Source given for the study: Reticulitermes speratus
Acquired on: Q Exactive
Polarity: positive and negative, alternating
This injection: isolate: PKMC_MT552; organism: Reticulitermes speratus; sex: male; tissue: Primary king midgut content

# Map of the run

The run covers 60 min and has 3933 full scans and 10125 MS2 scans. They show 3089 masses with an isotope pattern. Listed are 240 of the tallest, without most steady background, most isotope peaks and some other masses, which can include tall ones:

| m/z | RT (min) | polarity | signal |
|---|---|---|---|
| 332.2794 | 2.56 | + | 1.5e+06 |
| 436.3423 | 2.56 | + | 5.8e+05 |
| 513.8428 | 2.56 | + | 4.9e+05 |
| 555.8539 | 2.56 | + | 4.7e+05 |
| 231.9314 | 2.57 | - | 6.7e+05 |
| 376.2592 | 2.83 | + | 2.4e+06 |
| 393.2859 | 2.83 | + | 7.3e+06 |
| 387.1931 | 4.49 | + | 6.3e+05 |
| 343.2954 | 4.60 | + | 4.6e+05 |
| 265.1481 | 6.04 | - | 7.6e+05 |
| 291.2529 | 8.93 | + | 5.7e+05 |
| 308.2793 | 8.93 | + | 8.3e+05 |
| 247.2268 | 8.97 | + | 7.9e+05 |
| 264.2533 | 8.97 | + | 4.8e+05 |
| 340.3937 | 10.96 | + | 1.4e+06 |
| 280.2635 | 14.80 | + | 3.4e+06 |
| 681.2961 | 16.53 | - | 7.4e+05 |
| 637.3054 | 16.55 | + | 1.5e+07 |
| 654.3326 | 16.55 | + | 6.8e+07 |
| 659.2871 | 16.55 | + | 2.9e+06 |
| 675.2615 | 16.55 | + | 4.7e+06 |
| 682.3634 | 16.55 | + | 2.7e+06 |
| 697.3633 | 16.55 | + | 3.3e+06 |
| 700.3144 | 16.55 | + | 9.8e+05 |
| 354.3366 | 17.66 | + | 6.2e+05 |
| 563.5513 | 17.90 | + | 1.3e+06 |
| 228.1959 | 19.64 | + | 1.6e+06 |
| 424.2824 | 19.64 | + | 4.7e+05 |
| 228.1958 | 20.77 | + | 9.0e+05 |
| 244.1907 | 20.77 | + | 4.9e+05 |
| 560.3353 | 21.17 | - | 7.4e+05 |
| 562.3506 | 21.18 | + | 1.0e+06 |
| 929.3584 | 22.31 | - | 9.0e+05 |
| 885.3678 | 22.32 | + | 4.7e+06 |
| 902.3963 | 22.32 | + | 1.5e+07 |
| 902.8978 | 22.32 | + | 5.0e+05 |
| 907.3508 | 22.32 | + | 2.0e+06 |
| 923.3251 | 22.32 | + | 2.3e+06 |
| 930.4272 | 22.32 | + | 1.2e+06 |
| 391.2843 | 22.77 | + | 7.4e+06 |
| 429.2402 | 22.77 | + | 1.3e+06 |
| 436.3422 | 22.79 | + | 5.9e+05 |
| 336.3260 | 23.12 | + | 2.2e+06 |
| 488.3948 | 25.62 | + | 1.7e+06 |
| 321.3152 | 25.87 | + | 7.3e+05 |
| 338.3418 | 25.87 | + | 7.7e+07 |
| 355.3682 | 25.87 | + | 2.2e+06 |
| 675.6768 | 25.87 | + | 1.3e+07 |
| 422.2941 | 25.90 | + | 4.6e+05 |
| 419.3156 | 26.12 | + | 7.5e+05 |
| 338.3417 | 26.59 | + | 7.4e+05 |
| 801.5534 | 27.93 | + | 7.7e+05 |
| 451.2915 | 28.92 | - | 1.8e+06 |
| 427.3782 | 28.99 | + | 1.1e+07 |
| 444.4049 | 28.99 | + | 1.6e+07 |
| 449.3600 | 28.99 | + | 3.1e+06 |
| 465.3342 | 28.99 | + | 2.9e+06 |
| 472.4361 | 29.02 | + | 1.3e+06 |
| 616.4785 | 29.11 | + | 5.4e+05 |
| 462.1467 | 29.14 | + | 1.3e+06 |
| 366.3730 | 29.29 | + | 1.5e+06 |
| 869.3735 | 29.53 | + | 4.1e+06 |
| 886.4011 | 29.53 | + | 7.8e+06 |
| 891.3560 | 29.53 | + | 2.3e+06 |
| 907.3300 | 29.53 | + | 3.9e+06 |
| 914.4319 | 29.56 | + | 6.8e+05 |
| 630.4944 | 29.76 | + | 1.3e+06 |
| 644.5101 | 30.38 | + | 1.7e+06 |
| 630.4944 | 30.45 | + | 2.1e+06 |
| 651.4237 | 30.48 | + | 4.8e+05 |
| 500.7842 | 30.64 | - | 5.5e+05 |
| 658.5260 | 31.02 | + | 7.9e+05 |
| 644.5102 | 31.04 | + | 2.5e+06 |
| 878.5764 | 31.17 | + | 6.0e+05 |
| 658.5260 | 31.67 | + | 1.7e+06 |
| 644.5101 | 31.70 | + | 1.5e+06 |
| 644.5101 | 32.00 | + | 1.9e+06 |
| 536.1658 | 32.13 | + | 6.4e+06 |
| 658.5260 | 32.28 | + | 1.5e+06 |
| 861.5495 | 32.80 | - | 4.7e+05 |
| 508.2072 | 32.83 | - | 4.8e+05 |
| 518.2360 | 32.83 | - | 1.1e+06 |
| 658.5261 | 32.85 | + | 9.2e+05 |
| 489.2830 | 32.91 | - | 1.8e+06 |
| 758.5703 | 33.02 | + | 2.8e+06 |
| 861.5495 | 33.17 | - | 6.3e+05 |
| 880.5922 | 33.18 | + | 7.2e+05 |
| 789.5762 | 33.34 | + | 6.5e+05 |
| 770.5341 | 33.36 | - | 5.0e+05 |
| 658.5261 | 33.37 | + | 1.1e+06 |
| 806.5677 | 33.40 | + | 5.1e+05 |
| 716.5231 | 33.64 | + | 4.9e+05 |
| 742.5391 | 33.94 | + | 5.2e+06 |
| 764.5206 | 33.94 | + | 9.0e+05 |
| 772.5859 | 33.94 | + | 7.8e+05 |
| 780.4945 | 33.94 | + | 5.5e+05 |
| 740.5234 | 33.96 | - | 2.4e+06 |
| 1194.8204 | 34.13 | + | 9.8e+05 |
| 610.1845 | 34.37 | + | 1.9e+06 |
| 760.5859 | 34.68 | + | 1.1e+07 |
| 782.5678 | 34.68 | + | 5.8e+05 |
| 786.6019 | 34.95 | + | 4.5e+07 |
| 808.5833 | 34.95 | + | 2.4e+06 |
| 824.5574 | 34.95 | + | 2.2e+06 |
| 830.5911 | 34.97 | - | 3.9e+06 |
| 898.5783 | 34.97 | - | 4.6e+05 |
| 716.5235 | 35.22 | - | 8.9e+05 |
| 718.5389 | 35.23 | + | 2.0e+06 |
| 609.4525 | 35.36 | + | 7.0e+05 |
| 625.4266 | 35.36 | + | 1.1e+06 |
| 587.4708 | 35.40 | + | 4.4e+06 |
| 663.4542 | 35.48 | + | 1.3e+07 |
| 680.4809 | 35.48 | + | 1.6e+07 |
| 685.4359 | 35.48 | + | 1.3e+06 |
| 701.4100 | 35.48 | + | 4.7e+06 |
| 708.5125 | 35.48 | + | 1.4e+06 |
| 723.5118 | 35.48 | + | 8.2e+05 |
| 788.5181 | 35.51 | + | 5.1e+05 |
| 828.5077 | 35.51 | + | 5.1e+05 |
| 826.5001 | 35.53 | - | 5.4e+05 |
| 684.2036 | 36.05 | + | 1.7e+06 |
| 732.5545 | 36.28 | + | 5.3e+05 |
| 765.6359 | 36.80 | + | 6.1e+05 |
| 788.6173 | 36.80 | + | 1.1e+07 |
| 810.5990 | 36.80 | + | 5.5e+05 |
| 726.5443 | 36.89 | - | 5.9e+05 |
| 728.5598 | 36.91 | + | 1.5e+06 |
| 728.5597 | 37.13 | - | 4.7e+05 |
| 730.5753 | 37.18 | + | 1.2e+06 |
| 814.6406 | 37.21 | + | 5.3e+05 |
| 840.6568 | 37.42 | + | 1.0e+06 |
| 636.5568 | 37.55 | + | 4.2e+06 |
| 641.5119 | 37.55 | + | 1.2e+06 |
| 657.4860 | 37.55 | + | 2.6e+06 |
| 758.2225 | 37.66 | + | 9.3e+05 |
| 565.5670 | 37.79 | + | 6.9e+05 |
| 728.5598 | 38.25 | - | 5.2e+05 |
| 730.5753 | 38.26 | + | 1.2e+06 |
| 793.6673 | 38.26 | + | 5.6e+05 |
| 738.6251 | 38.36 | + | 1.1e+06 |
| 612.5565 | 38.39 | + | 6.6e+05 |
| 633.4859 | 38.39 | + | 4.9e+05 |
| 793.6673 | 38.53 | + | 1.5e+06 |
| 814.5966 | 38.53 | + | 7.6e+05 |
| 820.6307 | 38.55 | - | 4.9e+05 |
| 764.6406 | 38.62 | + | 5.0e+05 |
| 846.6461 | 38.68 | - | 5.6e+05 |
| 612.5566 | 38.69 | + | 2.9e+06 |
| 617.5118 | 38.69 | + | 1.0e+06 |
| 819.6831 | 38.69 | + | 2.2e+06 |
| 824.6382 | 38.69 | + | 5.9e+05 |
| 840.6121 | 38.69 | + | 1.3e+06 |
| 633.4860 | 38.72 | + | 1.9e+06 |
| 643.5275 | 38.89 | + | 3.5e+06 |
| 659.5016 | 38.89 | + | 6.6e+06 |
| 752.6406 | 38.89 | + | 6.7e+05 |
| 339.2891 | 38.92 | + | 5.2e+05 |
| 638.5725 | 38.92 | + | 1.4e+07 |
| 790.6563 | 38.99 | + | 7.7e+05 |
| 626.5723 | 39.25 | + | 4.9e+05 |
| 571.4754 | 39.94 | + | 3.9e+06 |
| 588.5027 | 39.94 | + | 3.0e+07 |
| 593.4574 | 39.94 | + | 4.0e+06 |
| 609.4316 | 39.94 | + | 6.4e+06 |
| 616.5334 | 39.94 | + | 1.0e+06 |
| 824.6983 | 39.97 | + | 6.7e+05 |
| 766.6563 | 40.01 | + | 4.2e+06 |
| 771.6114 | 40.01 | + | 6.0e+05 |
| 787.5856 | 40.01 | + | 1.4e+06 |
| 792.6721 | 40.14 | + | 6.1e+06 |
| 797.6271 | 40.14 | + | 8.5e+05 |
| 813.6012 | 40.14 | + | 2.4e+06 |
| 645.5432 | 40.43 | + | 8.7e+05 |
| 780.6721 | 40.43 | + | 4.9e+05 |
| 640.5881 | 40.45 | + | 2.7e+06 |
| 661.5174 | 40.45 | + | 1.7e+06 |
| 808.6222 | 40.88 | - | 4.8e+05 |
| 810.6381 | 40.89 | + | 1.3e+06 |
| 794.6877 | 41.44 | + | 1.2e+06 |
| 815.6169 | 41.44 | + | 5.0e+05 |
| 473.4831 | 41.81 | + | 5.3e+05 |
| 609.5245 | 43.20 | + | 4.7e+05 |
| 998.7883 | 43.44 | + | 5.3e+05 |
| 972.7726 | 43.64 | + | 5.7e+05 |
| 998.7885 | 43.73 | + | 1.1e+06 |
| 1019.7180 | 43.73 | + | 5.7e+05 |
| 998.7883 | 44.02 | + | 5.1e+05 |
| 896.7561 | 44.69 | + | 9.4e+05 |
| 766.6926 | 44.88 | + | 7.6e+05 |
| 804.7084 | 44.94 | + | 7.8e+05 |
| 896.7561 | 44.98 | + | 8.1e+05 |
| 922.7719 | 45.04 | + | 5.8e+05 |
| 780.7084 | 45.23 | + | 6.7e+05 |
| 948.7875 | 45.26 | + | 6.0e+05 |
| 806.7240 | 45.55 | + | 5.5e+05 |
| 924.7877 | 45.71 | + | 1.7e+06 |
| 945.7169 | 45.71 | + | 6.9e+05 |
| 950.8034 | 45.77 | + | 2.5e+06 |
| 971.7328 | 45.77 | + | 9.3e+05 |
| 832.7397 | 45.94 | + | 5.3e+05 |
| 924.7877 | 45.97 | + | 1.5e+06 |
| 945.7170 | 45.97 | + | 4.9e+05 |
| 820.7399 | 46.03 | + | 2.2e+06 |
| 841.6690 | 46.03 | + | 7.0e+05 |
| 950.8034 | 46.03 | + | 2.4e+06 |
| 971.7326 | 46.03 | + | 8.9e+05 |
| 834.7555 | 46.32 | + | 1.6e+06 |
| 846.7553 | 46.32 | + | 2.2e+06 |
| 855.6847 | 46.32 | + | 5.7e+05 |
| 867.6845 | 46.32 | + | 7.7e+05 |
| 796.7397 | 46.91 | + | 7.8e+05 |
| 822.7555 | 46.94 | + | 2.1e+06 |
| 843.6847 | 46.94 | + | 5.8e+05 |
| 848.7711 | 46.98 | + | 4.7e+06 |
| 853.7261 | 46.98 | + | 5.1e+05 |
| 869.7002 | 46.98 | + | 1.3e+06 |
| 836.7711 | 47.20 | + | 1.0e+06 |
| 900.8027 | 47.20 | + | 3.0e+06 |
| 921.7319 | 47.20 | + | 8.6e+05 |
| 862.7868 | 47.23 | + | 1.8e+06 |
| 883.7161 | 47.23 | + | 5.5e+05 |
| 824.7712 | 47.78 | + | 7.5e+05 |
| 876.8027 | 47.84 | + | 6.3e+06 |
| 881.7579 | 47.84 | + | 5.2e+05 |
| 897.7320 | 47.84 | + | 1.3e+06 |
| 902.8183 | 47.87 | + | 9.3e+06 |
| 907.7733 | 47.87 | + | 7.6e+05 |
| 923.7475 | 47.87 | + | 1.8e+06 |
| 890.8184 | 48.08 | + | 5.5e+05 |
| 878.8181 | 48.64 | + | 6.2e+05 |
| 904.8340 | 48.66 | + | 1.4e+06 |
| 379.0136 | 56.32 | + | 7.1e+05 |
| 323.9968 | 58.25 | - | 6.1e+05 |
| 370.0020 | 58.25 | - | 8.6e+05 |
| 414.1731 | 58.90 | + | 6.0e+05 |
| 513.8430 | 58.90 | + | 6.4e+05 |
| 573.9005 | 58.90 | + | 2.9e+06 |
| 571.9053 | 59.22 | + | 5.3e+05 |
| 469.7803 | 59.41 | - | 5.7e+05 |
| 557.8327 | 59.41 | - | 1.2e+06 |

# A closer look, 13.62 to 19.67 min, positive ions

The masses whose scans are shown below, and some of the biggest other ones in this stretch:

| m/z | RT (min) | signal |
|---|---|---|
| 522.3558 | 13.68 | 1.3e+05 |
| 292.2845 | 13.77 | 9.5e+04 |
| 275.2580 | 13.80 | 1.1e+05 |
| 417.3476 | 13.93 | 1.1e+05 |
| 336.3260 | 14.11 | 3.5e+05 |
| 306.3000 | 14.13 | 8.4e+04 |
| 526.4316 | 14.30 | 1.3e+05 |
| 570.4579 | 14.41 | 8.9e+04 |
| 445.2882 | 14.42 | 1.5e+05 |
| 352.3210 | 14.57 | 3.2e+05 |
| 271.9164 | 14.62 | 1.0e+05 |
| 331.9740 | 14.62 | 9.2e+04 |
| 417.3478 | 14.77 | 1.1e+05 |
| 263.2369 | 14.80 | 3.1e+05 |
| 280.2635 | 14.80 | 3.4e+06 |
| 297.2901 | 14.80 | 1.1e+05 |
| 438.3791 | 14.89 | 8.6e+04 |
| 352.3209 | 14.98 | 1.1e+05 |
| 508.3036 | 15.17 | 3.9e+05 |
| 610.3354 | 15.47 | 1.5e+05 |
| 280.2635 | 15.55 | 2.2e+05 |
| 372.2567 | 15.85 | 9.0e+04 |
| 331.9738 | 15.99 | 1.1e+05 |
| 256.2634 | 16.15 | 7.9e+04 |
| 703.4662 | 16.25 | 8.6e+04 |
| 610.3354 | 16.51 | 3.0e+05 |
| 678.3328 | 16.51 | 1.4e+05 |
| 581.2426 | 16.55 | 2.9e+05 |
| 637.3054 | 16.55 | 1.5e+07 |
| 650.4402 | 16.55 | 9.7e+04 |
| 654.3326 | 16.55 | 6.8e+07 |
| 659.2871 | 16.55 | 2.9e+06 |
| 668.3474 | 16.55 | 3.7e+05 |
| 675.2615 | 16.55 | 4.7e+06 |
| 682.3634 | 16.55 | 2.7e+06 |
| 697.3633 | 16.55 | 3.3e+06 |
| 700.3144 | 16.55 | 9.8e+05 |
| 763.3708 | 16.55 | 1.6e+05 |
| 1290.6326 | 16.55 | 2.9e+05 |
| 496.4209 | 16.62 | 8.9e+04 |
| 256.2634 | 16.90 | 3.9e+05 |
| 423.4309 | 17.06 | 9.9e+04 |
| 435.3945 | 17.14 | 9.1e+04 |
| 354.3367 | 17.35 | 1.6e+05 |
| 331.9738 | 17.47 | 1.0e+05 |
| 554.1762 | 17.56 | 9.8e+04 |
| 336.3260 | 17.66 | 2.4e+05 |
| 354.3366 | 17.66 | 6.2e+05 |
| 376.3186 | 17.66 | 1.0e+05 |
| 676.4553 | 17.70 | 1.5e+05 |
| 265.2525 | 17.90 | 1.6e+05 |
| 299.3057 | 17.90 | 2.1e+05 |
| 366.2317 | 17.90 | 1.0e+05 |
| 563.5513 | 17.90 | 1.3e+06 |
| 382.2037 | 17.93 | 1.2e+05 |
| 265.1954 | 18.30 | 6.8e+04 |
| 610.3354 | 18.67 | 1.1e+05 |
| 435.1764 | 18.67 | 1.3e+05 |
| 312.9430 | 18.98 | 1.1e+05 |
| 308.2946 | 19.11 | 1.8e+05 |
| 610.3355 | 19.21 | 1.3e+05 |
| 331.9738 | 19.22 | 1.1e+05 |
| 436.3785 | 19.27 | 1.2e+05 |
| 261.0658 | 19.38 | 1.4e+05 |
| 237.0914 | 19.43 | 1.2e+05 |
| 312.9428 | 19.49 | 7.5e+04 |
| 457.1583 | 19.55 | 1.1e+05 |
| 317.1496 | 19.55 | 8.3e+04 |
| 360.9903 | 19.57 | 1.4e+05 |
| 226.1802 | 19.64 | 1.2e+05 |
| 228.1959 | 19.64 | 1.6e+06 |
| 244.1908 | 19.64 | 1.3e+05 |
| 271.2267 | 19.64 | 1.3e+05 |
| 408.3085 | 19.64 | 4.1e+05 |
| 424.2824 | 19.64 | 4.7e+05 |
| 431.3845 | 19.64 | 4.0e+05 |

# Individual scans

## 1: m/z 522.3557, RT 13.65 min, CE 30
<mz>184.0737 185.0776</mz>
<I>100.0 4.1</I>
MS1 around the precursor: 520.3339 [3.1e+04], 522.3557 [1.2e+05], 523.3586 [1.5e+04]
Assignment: The ion is C26H53NO7P+. Likely class: Glycerophospholipids.

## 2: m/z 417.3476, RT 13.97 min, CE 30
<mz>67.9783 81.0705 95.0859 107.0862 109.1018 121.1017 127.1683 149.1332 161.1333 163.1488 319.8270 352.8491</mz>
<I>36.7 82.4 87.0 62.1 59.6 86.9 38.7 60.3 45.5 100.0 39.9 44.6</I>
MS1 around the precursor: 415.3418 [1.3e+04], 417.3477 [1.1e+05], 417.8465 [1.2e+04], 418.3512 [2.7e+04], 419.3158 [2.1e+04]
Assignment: Ion formula probably C26H45N2O2+.

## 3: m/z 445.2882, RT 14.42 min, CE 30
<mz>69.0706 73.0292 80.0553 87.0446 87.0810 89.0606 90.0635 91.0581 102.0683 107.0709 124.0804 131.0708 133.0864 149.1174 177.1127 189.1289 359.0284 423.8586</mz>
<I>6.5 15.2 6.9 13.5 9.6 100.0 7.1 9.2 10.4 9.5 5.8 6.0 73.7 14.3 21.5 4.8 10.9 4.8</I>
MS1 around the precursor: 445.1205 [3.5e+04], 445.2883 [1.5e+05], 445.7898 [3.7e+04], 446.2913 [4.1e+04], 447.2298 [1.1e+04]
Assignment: Formula: undetermined. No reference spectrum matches.

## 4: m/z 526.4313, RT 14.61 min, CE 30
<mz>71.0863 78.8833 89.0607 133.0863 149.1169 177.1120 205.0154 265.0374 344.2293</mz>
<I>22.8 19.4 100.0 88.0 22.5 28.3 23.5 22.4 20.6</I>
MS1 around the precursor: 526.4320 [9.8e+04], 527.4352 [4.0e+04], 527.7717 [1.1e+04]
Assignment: Likely formula C27H56O8 ([M+NH4]+, ion C27H60NO8+). Likely class: Organooxygen compounds.
Chance of each structure for C27H56O8 [M+NH4]+:
- 30% CCCCCCCCCCCCCOCCOCCOCCOCCOCCOCCOCCO
- 7% CC(C)CCCCCCCCCCOCCOCCOCCOCCOCCOCCOCCO
- 63% not listed

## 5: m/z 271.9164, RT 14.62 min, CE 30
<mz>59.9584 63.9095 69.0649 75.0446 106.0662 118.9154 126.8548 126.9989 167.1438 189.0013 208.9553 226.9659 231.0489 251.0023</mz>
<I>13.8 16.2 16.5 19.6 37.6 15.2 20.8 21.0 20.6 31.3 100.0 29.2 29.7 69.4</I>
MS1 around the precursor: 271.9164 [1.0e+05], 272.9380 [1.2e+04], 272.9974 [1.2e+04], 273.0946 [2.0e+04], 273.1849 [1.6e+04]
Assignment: Formula: undetermined. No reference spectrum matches.

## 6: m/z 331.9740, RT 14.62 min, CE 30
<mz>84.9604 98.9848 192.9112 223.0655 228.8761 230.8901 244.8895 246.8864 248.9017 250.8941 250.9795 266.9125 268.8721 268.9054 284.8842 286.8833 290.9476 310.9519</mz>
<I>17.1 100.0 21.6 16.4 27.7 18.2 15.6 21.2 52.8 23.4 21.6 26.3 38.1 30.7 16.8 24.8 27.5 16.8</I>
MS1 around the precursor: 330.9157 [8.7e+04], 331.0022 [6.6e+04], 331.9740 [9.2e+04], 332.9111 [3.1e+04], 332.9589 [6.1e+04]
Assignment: Reads as inorganic or metal-containing ion.

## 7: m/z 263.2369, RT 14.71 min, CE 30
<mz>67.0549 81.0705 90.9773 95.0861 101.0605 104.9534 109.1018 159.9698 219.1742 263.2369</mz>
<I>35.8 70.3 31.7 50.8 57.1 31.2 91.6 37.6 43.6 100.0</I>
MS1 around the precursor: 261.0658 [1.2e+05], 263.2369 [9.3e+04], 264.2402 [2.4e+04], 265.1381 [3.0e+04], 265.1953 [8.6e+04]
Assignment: The ion is C18H31O+.

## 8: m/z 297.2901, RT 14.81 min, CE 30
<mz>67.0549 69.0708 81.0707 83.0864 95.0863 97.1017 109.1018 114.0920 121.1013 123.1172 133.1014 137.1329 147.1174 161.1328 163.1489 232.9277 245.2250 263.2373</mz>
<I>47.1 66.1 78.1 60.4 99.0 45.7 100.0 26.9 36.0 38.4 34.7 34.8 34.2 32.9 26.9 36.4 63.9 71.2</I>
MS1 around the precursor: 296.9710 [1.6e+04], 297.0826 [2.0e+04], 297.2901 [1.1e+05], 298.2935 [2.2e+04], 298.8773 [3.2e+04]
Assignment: A weak lead: FA 18:2 amide, C18H33NO, [M+NH4]+. This ion alone may not settle the call.

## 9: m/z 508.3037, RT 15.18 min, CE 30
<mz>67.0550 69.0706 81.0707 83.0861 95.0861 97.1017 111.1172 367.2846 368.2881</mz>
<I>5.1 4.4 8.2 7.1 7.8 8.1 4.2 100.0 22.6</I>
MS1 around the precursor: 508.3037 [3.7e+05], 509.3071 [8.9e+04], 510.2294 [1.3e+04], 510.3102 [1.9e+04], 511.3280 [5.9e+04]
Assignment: The ion is C24H47NO8P+. Likely class: Glycerophospholipids.

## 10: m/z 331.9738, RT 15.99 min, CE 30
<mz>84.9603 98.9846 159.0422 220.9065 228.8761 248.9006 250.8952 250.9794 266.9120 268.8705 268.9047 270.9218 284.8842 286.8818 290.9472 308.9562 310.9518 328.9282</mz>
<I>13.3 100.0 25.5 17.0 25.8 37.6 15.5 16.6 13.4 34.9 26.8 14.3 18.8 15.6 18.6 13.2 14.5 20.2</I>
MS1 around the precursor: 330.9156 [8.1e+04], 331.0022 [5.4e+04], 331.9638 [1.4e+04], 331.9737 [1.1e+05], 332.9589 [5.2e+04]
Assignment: Reads as inorganic or metal-containing ion.

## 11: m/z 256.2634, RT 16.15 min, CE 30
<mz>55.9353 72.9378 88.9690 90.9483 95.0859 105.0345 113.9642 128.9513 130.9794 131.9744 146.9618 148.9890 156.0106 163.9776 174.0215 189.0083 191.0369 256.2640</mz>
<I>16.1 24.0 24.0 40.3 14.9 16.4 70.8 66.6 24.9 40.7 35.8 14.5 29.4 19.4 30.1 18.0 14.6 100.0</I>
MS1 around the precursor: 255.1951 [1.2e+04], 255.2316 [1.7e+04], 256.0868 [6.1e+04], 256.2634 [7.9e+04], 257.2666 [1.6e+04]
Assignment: Ion formula probably C16H34NO+. The call may need more than this one scan. Some main peaks are unassigned, so the spectrum may be mixed. The spectrum may be mixed.

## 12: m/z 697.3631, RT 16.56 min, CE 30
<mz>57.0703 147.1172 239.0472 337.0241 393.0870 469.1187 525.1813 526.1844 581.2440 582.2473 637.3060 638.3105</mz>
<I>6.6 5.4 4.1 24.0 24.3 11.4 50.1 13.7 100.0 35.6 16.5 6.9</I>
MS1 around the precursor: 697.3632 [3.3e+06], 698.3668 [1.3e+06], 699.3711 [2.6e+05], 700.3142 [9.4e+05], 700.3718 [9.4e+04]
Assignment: Formula: undetermined. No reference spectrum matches.

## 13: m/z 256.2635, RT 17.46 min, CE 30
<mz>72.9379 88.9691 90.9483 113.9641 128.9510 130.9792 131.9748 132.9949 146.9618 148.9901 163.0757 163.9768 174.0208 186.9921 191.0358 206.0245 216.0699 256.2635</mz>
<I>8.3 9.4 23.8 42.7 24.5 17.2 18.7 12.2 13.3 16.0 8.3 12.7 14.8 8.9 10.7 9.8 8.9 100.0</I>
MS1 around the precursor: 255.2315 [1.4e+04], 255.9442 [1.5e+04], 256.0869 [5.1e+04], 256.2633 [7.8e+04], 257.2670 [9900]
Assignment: Ion formula probably C16H34NO+. The call may need more than this one scan. Some main peaks are unassigned, so the spectrum may be mixed. The spectrum may be mixed.

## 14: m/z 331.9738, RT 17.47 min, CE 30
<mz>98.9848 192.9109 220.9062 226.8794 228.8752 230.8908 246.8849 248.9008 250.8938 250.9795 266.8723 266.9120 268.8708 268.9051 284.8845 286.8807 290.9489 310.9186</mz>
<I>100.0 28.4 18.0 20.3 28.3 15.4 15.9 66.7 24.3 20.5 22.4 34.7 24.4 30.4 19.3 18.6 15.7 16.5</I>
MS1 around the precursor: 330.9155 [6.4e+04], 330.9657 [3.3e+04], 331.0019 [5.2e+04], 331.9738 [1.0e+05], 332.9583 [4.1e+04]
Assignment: Reads as inorganic or metal-containing ion.

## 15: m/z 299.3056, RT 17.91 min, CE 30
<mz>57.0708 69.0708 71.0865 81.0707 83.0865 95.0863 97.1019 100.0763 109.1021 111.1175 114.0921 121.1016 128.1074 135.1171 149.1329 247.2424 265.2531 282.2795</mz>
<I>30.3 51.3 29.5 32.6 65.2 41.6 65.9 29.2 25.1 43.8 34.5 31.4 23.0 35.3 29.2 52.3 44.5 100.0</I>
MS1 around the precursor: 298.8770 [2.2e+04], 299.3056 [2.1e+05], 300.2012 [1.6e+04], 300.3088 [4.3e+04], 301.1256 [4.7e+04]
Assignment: Likely formula C18H38N2O ([M+H]+, ion C18H39N2O+). Likely class: Fatty Acyls.

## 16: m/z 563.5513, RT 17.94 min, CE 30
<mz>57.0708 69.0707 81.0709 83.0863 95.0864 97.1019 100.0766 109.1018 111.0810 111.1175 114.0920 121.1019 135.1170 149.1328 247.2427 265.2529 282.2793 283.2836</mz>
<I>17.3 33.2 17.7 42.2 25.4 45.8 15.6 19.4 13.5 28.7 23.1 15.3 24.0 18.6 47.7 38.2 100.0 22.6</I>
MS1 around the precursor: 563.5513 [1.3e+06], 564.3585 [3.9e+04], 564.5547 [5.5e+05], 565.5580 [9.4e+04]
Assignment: The ion is C36H71N2O2+. Likely class: Fatty Acyls.

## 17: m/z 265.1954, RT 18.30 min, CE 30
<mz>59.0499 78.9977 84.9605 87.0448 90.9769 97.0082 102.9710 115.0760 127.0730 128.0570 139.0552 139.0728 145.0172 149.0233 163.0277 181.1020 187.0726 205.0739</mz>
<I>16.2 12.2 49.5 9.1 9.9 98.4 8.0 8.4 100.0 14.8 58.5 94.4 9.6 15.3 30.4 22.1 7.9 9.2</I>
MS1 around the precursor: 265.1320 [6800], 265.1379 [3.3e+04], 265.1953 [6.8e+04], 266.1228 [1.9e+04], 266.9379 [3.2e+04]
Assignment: Formula: undetermined. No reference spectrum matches.

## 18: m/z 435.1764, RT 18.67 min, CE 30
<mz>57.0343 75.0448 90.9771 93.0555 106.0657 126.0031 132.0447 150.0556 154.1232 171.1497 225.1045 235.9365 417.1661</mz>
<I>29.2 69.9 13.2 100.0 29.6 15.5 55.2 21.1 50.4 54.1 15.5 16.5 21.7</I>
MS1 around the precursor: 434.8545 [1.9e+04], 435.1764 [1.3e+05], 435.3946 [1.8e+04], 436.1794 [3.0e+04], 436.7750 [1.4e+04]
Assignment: The ion is C21H27N2O8+. This ion alone may not settle the call.

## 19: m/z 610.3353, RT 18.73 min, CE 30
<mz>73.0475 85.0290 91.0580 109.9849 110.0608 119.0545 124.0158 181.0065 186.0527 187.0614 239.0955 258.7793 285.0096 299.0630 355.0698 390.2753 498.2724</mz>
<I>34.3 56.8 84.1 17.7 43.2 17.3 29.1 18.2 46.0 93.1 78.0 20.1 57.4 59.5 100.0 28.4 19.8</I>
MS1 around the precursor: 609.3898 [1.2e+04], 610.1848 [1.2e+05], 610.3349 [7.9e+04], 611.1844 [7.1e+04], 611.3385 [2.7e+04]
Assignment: Formula: undetermined. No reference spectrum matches. The spectrum may be mixed.

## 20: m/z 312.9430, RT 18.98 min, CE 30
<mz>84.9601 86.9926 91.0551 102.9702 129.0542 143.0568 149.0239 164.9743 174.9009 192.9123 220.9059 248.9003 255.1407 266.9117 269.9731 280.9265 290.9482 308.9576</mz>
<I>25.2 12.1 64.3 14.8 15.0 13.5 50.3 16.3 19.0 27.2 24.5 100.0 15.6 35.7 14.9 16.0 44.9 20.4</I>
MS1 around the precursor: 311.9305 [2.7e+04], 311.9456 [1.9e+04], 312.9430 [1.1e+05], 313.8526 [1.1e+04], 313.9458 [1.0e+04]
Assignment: Reads as inorganic or metal-containing ion.

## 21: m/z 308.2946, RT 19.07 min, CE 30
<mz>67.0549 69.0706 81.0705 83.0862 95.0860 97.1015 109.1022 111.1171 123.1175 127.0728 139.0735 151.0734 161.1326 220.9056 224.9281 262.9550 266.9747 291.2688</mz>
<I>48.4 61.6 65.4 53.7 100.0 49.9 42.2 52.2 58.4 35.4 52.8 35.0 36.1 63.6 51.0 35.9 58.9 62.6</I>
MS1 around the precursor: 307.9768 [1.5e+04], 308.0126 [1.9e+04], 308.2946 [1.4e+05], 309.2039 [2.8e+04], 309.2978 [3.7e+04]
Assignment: The ion is C20H38NO+.

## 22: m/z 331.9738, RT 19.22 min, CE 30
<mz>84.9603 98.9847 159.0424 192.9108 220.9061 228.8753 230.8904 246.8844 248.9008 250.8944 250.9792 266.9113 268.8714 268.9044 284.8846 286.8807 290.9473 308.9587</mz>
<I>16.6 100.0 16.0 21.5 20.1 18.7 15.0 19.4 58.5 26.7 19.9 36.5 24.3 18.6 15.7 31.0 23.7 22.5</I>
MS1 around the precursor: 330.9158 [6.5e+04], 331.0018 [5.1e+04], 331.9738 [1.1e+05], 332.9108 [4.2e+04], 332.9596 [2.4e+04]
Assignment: Reads as inorganic or metal-containing ion.

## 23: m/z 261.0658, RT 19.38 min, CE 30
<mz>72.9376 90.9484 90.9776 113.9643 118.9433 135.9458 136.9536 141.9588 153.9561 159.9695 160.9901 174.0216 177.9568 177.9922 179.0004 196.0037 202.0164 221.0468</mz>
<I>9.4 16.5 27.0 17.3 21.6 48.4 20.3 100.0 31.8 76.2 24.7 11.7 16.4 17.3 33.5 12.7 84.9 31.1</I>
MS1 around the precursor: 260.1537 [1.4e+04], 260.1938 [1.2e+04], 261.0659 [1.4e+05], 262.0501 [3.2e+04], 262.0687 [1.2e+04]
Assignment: Probably not a sample metabolite as such: iron adduct ion, FeC9H19NO4+.

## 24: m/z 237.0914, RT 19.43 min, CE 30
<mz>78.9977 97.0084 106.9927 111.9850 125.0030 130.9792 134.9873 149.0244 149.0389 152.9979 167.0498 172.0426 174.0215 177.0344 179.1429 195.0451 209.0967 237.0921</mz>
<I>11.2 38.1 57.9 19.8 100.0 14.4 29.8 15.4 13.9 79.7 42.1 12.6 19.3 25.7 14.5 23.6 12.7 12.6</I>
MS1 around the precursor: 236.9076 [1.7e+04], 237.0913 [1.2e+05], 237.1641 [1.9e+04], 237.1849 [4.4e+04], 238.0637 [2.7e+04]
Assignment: Mass differences fit CO to 209.0967, C3H6 to 195.0451. Formula: undetermined. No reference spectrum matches.

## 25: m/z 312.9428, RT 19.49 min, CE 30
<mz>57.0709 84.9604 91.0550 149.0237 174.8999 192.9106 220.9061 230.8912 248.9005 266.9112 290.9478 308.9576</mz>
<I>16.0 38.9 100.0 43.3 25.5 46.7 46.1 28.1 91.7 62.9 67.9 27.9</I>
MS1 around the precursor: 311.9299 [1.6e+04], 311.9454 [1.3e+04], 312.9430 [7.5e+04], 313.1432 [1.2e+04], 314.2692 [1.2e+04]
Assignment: Reads as inorganic or metal-containing ion.

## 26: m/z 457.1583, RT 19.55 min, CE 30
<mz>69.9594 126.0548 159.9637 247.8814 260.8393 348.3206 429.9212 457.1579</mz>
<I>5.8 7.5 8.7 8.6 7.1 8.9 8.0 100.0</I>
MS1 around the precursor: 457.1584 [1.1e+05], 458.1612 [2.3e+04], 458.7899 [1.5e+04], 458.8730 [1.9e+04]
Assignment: The ion is C21H26N2NaO8+. This ion alone may not settle the call.

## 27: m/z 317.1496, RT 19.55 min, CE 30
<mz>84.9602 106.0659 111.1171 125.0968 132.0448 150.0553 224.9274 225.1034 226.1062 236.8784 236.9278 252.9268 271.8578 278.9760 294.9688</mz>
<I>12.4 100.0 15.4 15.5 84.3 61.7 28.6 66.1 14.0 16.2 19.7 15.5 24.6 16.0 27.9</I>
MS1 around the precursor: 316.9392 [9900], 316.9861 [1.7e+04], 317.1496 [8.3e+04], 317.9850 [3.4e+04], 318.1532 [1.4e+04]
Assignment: Ion formula probably C17H21N2O4+. This scan alone may not settle the call.
Chance of each structure for C17H20N2O4 [M+H]+:
- 13% Nc1ccc(Cc2ccc(NC(=O)OCC(O)CO)cc2)cc1 (in silico)
- 87% not listed

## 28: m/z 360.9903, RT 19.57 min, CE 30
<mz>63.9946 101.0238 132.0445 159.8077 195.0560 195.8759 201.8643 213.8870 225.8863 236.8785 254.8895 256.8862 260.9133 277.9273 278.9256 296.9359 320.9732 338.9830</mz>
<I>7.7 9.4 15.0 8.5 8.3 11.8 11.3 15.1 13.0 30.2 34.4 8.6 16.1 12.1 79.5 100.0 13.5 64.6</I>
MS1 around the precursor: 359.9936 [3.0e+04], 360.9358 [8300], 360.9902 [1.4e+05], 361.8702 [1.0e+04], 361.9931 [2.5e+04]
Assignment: Reads as inorganic or metal-containing ion.

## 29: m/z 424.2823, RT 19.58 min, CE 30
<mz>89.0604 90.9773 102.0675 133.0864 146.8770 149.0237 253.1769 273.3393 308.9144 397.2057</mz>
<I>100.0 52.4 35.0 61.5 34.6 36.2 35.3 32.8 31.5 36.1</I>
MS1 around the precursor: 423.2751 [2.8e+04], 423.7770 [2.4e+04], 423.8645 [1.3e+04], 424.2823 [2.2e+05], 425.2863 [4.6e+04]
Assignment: Ion formula probably C22H43KNO4+. This ion alone may not settle the call.

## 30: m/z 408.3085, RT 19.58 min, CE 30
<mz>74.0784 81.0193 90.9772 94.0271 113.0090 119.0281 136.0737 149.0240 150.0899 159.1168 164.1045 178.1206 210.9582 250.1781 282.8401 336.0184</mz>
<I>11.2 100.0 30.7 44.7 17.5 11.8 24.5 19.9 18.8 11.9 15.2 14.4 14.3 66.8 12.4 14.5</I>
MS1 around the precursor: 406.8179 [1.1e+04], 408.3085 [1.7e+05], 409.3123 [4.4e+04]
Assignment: Likely formula C22H43NO4 ([M+Na]+, ion C22H43NNaO4+). This ion alone may not settle the call.

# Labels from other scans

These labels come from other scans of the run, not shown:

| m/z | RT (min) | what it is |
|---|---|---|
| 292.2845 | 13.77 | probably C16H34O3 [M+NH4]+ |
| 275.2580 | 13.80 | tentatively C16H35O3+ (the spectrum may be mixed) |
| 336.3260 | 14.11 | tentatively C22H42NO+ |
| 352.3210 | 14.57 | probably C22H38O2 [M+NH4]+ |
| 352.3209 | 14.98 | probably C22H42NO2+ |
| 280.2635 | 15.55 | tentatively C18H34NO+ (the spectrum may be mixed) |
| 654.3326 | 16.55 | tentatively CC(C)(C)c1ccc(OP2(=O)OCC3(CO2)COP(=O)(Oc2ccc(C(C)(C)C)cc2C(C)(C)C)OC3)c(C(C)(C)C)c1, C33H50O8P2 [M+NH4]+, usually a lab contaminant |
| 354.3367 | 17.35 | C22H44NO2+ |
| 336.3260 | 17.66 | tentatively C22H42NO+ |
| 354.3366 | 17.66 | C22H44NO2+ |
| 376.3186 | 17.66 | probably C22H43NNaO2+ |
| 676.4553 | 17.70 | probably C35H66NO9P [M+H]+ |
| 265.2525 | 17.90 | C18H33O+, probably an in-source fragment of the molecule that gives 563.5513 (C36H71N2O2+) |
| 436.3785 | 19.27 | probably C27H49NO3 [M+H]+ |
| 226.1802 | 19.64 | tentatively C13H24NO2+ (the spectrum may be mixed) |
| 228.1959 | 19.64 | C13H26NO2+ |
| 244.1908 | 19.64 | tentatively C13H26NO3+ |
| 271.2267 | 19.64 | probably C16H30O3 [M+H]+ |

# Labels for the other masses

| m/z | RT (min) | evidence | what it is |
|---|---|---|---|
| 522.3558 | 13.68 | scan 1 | C26H53NO7P+ |
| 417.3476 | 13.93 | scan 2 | tentatively C26H45N2O2+ |
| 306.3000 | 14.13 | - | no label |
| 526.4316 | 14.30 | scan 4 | probably C27H56O8 [M+NH4]+ |
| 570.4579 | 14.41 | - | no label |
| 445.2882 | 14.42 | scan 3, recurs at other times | no label (perhaps background, or a peak's tail) |
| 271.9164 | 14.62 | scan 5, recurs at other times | no label (perhaps background, or a peak's tail) |
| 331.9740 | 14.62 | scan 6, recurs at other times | probably an inorganic or metal-containing ion (perhaps background, or a peak's tail) |
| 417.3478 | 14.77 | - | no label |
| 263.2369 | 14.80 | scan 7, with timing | probably [M+H-NH3]+ of the molecule that gives 297.2901 (tentatively FA 18:2 amide) |
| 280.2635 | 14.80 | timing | probably [M+H]+ of the molecule that gives 297.2901 (tentatively FA 18:2 amide) |
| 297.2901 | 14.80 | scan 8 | tentatively FA 18:2 amide, C18H33NO [M+NH4]+ |
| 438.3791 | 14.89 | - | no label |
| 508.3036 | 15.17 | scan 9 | C24H47NO8P+ |
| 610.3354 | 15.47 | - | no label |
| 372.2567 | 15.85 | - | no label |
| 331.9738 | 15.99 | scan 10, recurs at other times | probably an inorganic or metal-containing ion (perhaps background, or a peak's tail) |
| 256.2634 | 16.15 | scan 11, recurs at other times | tentatively C16H34NO+ (the spectrum may be mixed) (perhaps background, or a peak's tail) |
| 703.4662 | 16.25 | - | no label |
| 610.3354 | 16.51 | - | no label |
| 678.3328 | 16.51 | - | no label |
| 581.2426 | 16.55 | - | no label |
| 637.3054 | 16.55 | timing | probably [M+H]+ of the molecule that gives 654.3326 (C33H50O8P2), usually a lab contaminant |
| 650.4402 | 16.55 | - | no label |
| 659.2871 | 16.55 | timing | probably [M+Na]+ of the molecule that gives 654.3326 (C33H50O8P2), usually a lab contaminant |
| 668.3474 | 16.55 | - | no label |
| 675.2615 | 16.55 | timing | probably [M+K]+ of the molecule that gives 654.3326 (C33H50O8P2), usually a lab contaminant |
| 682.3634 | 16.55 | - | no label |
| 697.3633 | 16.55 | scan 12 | no label |
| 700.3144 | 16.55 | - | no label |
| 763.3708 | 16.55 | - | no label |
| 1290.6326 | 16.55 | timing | probably [2M+NH4]+ of the molecule that gives 654.3326 (C33H50O8P2), usually a lab contaminant |
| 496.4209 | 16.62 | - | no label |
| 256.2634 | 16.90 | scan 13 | tentatively C16H34NO+ (the spectrum may be mixed) |
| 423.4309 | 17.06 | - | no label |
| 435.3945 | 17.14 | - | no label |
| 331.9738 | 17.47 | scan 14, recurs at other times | probably an inorganic or metal-containing ion (perhaps background, or a peak's tail) |
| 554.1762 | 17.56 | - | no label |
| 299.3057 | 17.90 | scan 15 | probably C18H38N2O [M+H]+ |
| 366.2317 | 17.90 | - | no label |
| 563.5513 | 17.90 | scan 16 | C36H71N2O2+ |
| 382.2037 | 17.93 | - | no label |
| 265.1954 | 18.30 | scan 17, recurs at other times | no label (perhaps background, or a peak's tail) |
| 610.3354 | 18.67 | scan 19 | no label |
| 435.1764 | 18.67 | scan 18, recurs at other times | probably C21H27N2O8+ (perhaps background, or a peak's tail) |
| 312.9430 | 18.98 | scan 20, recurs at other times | probably an inorganic or metal-containing ion (perhaps background, or a peak's tail) |
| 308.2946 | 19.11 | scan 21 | C20H38NO+ |
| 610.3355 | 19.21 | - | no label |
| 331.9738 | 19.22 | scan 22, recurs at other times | probably an inorganic or metal-containing ion (perhaps background, or a peak's tail) |
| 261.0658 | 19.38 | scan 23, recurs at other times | probably an iron adduct ion (perhaps background, or a peak's tail) |
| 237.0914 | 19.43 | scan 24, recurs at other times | no label (perhaps background, or a peak's tail) |
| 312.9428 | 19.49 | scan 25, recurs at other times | probably an inorganic or metal-containing ion (perhaps background, or a peak's tail) |
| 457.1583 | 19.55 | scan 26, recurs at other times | probably C21H26N2NaO8+ (perhaps background, or a peak's tail) |
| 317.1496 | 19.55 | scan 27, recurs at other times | tentatively C17H21N2O4+ (perhaps background, or a peak's tail) |
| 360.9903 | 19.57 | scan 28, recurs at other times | probably an inorganic or metal-containing ion (perhaps background, or a peak's tail) |
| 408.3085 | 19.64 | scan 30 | probably C22H43NO4 [M+Na]+ |
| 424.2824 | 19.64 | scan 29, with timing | probably [M+K]+ of the molecule that gives 408.3085 (C22H43NO4) |
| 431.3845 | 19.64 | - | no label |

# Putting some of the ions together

- At 14.80 min, 3 masses probably come from one molecule, tentatively FA 18:2 amide (C18H33NO): 297.2901 [M+NH4]+, 280.2635 [M+H]+ and 263.2369 [M+H-NH3]+.
- At 16.55 min, 5 masses probably come from one molecule, tentatively CC(C)(C)c1ccc(OP2(=O)OCC3(CO2)COP(=O)(Oc2ccc(C(C)(C)C)cc2C(C)(C)C)OC3)c(C(C)(C)C)c1 (C33H50O8P2), usually a lab contaminant: 654.3326 [M+NH4]+, 637.3054 [M+H]+, 659.2871 [M+Na]+, 675.2615 [M+K]+ and 1290.6326 [2M+NH4]+.
- At 19.64 min, 2 masses probably come from one molecule, C22H43NO4: 408.3085 [M+Na]+ and 424.2824 [M+K]+.